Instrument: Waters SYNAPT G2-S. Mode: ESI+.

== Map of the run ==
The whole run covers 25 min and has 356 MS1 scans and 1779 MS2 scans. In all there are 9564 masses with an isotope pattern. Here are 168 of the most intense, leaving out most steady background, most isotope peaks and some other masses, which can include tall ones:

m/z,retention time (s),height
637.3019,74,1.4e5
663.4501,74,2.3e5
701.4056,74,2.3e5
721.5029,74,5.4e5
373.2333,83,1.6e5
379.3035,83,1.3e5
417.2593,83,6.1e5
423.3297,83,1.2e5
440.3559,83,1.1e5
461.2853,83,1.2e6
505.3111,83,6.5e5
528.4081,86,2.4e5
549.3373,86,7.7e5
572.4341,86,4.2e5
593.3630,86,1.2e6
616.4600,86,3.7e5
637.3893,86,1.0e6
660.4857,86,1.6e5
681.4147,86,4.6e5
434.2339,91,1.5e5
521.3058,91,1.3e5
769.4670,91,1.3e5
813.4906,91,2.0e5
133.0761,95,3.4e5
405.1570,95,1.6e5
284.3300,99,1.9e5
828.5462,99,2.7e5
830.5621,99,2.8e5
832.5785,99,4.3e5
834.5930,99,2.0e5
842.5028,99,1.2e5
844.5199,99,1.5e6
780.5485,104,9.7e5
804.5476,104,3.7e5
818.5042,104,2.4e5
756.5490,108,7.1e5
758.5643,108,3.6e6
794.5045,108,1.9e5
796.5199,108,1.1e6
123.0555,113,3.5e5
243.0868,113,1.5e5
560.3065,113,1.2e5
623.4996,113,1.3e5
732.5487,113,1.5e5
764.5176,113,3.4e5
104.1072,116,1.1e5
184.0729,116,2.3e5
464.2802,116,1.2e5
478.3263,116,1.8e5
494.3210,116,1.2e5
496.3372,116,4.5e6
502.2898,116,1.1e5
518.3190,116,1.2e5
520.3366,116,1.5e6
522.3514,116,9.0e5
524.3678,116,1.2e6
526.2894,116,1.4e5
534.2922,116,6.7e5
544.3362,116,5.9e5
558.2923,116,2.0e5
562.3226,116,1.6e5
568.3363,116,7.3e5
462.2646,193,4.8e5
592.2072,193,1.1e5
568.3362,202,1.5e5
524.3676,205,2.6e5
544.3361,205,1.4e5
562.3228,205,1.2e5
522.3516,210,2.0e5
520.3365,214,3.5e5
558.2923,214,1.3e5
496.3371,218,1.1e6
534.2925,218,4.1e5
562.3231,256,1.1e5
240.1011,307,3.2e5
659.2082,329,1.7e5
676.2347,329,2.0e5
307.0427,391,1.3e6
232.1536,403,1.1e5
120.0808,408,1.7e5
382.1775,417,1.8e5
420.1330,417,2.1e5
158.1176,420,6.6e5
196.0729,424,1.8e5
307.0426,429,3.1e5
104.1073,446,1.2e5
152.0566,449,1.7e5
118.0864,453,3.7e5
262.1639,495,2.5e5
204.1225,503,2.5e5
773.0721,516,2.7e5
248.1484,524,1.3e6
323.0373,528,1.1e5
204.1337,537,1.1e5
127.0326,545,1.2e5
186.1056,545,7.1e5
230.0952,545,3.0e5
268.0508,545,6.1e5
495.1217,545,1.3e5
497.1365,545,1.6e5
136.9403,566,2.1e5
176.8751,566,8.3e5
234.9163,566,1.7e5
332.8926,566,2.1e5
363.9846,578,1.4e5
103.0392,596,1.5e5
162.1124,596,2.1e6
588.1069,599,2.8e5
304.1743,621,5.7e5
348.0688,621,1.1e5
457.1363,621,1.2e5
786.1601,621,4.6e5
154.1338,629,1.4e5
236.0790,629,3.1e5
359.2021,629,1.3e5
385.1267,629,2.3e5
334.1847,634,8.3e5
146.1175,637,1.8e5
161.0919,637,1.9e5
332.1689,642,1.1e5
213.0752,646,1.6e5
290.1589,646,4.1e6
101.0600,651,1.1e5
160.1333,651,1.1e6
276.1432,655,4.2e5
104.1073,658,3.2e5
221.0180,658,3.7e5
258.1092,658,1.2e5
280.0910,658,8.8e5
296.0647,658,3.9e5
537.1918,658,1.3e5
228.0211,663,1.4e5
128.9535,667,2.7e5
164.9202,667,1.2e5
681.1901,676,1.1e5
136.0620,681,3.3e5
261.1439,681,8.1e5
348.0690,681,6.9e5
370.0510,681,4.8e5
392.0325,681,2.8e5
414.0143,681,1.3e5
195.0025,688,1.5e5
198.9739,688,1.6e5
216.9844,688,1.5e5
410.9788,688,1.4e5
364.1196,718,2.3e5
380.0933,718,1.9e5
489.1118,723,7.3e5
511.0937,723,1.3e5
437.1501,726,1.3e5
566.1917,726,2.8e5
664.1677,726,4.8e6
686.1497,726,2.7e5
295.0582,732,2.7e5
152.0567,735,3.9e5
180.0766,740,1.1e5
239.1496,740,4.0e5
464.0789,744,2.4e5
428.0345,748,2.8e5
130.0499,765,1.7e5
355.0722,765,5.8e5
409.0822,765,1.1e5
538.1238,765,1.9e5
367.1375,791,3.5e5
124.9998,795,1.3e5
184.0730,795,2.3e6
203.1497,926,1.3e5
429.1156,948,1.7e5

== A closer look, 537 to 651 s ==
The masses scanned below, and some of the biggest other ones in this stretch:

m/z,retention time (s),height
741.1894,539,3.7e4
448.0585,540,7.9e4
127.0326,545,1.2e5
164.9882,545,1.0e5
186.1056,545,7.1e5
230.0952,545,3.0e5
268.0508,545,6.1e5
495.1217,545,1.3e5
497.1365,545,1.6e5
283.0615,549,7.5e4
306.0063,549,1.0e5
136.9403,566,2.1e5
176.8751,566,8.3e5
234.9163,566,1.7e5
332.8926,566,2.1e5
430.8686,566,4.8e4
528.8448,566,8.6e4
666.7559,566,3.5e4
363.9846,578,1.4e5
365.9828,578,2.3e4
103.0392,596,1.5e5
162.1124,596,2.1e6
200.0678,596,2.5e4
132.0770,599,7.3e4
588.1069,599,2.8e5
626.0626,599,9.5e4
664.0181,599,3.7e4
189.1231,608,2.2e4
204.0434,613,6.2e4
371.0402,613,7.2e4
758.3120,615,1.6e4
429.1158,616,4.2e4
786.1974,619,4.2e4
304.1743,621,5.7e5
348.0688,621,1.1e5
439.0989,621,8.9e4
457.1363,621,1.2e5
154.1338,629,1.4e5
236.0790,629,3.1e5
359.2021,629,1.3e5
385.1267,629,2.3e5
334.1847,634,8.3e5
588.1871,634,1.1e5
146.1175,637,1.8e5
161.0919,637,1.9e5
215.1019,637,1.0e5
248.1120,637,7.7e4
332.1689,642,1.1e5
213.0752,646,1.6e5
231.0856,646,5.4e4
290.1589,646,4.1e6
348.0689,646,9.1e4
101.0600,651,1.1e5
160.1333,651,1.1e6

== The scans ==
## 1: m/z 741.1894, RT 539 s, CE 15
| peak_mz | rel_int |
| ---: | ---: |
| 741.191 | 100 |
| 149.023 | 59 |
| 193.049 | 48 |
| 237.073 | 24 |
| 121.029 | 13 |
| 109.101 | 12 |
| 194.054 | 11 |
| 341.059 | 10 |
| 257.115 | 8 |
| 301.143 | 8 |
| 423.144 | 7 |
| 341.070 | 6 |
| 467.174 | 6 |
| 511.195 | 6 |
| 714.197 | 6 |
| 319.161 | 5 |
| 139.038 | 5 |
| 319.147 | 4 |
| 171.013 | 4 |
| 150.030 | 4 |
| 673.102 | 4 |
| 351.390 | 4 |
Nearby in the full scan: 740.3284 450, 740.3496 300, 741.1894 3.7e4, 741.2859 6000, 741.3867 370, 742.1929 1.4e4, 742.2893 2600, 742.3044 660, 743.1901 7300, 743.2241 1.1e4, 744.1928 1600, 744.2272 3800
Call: Small ions: 150.030 C6H4N3O2+, 109.101 C8H13+.

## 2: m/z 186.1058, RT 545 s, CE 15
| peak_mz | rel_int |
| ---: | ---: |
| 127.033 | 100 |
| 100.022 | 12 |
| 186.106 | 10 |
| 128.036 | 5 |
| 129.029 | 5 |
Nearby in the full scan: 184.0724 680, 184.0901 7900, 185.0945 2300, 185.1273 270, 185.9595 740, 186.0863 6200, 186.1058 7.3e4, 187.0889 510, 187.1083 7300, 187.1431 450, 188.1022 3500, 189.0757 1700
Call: Best ion formula, uncertain: C8H16N3S+.
Assigned peaks:
100.022 C4H6NS+ loss of C4H10N2
127.033 C5H7N2S+ loss of C3H9N
186.106 C8H16N3S+ precursor

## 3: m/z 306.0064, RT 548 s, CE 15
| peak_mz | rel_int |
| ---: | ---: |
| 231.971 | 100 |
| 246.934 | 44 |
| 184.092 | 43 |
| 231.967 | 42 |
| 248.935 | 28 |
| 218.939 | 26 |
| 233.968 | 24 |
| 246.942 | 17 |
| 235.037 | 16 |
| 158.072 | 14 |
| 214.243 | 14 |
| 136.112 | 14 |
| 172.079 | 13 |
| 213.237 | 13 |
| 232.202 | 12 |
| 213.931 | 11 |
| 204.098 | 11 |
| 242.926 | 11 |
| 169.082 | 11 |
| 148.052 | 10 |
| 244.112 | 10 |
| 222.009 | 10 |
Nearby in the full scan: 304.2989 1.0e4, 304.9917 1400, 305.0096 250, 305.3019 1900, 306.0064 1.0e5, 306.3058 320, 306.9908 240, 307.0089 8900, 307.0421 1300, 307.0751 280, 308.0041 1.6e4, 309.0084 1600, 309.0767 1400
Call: Precursor loses C3H9N to 246.934.

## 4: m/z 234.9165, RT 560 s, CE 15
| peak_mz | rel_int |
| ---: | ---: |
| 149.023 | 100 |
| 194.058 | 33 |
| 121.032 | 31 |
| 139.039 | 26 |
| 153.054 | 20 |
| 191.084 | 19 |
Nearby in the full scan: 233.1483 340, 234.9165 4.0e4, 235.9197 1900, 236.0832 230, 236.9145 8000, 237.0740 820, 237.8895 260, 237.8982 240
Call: Unassigned.

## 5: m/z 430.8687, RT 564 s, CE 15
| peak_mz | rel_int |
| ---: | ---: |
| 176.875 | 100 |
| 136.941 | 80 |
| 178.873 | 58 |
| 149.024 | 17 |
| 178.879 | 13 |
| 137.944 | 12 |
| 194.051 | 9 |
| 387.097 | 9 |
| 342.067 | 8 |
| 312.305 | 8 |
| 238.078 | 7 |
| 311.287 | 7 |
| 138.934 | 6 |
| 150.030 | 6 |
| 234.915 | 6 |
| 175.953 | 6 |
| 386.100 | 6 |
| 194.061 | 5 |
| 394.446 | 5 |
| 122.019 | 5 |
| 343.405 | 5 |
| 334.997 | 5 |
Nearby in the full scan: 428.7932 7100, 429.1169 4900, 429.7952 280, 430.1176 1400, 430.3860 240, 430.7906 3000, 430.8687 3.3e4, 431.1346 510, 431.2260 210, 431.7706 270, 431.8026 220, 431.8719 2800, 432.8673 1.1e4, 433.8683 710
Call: Reads as inorganic or metal-containing ion. This scan alone may not settle the call.

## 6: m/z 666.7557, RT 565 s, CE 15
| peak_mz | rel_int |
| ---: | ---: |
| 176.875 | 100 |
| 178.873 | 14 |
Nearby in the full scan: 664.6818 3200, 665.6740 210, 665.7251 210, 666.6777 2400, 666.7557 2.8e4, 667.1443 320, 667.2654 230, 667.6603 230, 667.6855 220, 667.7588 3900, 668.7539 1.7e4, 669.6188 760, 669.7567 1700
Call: Reads as inorganic or metal-containing ion.

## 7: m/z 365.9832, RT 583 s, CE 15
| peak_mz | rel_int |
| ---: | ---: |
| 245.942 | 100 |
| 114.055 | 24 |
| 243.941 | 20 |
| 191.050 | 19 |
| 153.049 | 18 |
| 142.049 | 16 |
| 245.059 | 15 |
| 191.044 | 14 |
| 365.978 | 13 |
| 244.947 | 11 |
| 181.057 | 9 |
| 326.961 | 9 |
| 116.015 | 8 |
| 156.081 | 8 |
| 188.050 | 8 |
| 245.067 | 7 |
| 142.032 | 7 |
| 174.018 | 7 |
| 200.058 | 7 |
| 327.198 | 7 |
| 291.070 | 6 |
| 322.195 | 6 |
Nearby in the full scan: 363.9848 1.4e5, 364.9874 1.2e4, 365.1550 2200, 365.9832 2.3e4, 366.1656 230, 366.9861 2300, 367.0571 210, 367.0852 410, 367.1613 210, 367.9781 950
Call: Reads as inorganic or metal-containing ion. This scan alone may not settle the call.

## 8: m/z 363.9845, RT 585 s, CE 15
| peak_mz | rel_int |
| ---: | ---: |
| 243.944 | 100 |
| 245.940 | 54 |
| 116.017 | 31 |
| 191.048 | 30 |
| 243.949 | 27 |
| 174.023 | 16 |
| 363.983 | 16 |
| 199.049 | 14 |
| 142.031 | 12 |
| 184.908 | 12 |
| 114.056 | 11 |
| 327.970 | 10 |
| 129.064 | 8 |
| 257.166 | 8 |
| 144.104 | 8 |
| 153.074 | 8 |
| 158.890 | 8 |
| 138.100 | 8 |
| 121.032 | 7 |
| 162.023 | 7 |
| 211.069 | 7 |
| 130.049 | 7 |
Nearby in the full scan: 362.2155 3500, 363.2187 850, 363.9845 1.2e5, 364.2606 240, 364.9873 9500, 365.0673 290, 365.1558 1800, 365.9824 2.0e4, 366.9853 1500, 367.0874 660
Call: Small ions: 130.049 C5H8NO3+.

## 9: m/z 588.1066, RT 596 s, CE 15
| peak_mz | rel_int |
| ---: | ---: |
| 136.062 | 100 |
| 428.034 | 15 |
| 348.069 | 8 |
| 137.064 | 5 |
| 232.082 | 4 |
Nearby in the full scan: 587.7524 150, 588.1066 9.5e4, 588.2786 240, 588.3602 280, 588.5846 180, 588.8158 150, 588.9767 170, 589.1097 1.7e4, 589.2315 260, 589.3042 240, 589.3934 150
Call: [M+H]+ of C17H27N5O14P2; a weak lead is CCOC1OC(COP(=O)(O)OP(=O)(O)OCC2OC(n3cnc4c(N)ncnc43)C(O)C2O)C(O)C1O or something close to it. Class: Purine nucleotides.
Ranked candidates for C17H27N5O14P2 [M+H]+:
CCOC1OC(COP(=O)(O)OP(=O)(O)OCC2OC(n3cnc4c(N)ncnc43)C(O)C2O)C(O)C1O: 40%
other: 60%
Assigned peaks:
136.062 C5H6N5+

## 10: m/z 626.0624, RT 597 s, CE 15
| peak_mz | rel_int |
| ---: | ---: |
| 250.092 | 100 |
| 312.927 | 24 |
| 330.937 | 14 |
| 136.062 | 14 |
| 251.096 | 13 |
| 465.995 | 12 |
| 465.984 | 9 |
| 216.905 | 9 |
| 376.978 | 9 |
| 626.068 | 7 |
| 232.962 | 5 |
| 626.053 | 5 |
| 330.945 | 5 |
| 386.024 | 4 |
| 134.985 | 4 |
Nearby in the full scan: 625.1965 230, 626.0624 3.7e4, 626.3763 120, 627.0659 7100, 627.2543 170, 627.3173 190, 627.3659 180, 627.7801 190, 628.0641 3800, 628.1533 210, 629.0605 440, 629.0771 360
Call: Appears at about the same time as scan 9, and the two masses fit one molecule, C17H27N5O14P2, as [M+H]+ there and [M+K]+ here. That would make the ion C17H27KN5O14P2+.
Assigned peaks:
136.062 C5H6N5+
250.092 C9H16NO7+
626.068 C17H27KN5O14P2+ precursor

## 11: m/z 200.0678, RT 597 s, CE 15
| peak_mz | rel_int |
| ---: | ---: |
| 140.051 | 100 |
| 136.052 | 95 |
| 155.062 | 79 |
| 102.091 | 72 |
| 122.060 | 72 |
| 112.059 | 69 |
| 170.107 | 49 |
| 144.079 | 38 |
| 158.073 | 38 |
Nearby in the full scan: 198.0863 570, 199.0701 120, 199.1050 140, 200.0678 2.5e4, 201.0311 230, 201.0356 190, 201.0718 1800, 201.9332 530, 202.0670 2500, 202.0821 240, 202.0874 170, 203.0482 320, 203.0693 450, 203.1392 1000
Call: Composition C7H15KNO3+; not identified further. This ion alone may not settle the call. Much of the strong signal is not assigned to this ion.

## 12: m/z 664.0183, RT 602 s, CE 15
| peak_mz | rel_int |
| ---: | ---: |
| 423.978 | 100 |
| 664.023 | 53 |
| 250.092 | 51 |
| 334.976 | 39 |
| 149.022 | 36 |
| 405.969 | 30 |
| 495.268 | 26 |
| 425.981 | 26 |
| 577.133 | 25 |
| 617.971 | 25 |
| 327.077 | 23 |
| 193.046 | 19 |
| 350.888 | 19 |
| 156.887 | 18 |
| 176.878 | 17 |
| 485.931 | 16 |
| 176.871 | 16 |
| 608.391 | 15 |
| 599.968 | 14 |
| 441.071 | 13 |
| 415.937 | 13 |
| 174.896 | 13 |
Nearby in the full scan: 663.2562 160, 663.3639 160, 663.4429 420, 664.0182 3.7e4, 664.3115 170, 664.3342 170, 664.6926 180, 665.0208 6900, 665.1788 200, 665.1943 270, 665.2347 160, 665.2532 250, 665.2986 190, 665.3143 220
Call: Reads as inorganic or metal-containing ion. This scan alone may not settle the call.

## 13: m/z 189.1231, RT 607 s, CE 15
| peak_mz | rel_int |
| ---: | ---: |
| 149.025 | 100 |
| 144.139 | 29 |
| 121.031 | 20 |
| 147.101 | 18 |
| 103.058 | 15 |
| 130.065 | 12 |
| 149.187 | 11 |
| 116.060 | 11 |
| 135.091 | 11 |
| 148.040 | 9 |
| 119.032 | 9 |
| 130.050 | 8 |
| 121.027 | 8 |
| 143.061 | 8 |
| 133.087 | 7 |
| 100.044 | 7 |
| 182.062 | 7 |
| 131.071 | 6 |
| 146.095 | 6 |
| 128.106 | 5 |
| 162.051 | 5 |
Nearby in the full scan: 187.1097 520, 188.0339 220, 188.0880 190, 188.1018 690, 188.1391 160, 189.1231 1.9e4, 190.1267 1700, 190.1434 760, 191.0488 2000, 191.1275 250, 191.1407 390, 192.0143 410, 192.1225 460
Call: Precursor loses 3 H2O to 135.091. Small ions: 130.050 C5H8NO3+.

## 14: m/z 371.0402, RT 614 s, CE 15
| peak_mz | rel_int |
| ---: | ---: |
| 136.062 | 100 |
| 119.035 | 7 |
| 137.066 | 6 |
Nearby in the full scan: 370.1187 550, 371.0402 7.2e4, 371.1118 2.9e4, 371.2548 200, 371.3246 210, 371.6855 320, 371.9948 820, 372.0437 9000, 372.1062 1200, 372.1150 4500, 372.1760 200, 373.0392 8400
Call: Small ions: 136.062 C5H6N5+, 119.035 C5H3N4+.

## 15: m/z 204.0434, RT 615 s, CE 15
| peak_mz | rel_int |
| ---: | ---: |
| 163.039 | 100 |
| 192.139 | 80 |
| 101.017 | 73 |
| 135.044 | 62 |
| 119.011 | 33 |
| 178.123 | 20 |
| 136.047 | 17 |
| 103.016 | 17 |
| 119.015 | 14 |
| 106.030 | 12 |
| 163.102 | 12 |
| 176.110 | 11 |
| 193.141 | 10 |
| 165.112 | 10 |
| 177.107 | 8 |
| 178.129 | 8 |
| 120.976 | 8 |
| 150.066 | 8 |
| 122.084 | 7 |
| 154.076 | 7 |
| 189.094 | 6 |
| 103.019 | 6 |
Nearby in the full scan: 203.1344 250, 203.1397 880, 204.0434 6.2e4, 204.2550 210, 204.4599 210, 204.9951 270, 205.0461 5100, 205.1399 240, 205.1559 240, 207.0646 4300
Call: Unassigned.

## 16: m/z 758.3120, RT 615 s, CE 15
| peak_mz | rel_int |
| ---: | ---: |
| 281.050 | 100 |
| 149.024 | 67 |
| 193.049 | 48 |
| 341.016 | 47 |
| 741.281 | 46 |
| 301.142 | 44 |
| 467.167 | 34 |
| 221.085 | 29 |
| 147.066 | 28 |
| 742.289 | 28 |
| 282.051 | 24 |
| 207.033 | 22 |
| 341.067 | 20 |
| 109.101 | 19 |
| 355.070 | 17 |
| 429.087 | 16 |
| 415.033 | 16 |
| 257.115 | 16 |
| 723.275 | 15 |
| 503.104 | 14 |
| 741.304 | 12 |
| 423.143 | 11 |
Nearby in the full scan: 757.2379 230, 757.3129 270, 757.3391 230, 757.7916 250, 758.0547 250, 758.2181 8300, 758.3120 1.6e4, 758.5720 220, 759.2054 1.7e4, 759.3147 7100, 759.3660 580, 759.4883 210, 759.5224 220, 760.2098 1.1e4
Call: Small ions: 147.066 C6H11O4+, 109.101 C8H13+.

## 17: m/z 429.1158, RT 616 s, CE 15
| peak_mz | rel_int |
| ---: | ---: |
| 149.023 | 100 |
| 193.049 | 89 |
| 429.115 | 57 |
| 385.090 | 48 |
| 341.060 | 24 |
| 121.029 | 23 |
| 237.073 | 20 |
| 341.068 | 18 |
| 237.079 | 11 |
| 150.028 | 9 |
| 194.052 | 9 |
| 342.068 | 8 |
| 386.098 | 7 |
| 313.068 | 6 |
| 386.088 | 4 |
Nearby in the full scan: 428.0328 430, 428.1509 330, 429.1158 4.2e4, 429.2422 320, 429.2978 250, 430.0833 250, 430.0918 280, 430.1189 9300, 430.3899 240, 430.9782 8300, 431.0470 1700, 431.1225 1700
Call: No confident match or formula.

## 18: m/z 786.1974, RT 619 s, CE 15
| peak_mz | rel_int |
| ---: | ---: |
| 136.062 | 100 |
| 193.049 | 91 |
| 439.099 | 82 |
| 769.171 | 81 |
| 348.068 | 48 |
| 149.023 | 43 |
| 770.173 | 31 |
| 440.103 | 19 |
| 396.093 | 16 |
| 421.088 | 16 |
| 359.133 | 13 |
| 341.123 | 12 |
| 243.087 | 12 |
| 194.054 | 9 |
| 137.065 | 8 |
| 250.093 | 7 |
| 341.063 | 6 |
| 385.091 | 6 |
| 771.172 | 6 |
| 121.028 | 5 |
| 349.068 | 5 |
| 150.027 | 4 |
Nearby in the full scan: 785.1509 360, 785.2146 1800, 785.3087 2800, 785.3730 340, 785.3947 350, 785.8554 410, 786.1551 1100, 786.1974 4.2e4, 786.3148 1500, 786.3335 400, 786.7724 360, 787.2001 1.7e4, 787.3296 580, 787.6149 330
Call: Best ion formula, uncertain: C40H36NO16+.
Assigned peaks:
121.028 C7H5O2+
243.087 C11H15O6+
341.123 C16H21O8+
348.068 C13H16O11+•
359.133 C16H23O9+
385.091 C20H17O8+
396.093 C17H18NO10+

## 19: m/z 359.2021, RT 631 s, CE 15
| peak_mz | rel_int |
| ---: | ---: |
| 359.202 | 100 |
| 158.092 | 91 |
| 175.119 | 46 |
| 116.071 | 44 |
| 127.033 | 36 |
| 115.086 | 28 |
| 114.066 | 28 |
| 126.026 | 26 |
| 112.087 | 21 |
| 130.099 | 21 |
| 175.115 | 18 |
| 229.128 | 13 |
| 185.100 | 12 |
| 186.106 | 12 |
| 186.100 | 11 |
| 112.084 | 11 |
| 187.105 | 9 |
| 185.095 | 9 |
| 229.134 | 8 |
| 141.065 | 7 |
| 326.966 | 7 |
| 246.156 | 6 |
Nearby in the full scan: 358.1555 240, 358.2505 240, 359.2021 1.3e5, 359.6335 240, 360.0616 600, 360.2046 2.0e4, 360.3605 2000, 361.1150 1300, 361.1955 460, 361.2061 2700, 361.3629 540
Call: Likely formula C14H26N6O5 ([M+H]+, ion C14H27N6O5+).
Assigned peaks:
112.087 C5H10N3+
114.066 C4H8N3O+
115.086 C5H11N2O+
116.071 C5H10NO2+
141.065 C6H9N2O2+
158.092 C6H12N3O2+
175.119 C6H15N4O2+
246.156 C9H20N5O3+
359.202 C14H27N6O5+ precursor

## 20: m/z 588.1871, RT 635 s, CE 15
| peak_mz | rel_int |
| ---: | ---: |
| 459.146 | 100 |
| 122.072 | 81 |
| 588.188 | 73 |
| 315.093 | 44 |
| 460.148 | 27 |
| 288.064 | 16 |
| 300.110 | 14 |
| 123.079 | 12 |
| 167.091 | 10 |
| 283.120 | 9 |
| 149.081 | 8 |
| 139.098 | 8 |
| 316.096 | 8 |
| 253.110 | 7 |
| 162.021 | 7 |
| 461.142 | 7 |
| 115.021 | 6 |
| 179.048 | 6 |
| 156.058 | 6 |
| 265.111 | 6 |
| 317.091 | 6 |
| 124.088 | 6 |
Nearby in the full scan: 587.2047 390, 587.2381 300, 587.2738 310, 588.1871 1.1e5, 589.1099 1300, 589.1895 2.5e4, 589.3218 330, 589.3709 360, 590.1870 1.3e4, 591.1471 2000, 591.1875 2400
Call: Likely formula C22H33N7O8S2 ([M+H]+, ion C22H34N7O8S2+).
Ranked candidates for C22H33N7O8S2 [M+H]+:
CC(=C(CCO)SSCC(NC(=O)CCC(N)C(=O)O)C(=O)NCC(=O)O)N(C=O)Cc1cnc(C)nc1N (in silico): 15%
other: 85%
Assigned peaks:
115.021 C5H7OS+
122.072 C6H8N3+
123.079 C6H9N3+•
124.088 C6H10N3+
139.098 C6H11N4+
149.081 C6H13O4+
156.058 C6H10N3S+
167.091 C6H15O5+
253.110 C10H21O5S+
265.111 C11H21O5S+
459.146 C20H23N6O5S+
588.188 C22H34N7O8S2+ precursor

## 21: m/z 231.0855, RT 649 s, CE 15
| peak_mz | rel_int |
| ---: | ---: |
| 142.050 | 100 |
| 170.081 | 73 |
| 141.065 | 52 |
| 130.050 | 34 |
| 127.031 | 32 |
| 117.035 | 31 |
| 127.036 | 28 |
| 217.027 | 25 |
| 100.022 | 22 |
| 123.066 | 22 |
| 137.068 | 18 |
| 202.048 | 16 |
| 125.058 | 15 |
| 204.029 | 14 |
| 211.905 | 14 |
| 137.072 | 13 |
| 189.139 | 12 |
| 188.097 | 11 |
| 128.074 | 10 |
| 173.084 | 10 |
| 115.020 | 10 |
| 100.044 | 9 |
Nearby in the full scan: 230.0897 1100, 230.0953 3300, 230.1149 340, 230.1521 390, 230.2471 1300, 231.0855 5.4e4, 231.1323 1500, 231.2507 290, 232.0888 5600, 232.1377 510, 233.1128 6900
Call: Small ions: 170.081 C8H12NO3+, 123.066 C5H7N4+.

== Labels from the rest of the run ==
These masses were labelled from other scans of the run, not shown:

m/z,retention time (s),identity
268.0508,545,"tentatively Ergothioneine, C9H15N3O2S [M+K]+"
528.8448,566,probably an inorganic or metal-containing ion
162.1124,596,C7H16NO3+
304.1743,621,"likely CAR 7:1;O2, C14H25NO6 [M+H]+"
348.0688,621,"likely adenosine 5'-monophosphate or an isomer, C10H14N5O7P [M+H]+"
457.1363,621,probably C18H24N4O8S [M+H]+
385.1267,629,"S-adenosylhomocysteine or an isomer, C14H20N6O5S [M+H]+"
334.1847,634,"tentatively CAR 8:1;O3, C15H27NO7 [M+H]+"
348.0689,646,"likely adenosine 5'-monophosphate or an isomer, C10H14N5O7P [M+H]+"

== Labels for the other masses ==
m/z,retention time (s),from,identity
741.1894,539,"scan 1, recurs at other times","no label (perhaps background, or a peak's tail)"
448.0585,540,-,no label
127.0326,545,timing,probably an in-source fragment of the molecule that gives 186.1056 (tentatively C8H16N3S+)
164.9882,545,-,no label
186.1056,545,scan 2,tentatively C8H16N3S+
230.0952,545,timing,probably [M+H]+ of the molecule that gives 268.0508 (tentatively Ergothioneine)
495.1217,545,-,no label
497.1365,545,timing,probably [2M+K]+ of the molecule that gives 268.0508 (tentatively Ergothioneine)
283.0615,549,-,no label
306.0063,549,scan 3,no label
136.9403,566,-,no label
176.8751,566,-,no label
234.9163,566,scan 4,no label
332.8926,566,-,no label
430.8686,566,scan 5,probably an inorganic or metal-containing ion
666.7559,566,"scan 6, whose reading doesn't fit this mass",no label
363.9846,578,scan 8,no label
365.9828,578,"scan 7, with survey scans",probably an isotope peak of 363.9846
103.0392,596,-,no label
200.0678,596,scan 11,probably C7H15KNO3+ (the spectrum may be mixed)
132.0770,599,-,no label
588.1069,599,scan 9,"tentatively CCOC1OC(COP(=O)(O)OP(=O)(O)OCC2OC(n3cnc4c(N)ncnc43)C(O)C2O)C(O)C1O or an isomer, C17H27N5O14P2 [M+H]+"
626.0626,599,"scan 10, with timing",probably [M+K]+ of the molecule that gives 588.1069 (C17H27N5O14P2)
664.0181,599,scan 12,probably an inorganic or metal-containing ion
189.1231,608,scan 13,no label
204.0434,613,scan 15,no label
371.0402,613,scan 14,no label
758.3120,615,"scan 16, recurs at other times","no label (perhaps background, or a peak's tail)"
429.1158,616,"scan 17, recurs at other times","no label (perhaps background, or a peak's tail)"
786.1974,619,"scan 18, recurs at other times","tentatively C40H36NO16+ (perhaps background, or a peak's tail)"
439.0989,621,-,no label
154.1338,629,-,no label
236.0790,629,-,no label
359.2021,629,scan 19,probably C14H26N6O5 [M+H]+
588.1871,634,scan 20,probably C22H33N7O8S2 [M+H]+
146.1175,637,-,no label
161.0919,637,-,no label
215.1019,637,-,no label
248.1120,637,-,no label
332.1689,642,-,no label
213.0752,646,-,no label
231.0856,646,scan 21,no label
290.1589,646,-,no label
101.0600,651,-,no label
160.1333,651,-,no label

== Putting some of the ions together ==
- At 545 s, 3 masses probably come from one molecule, tentatively Ergothioneine (C9H15N3O2S): 268.0508 [M+K]+, 230.0952 [M+H]+ and 497.1365 [2M+K]+.
- At 599 s, 2 masses probably come from one molecule, tentatively CCOC1OC(COP(=O)(O)OP(=O)(O)OCC2OC(n3cnc4c(N)ncnc43)C(O)C2O)C(O)C1O or an isomer (C17H27N5O14P2): 588.1069 [M+H]+ and 626.0626 [M+K]+.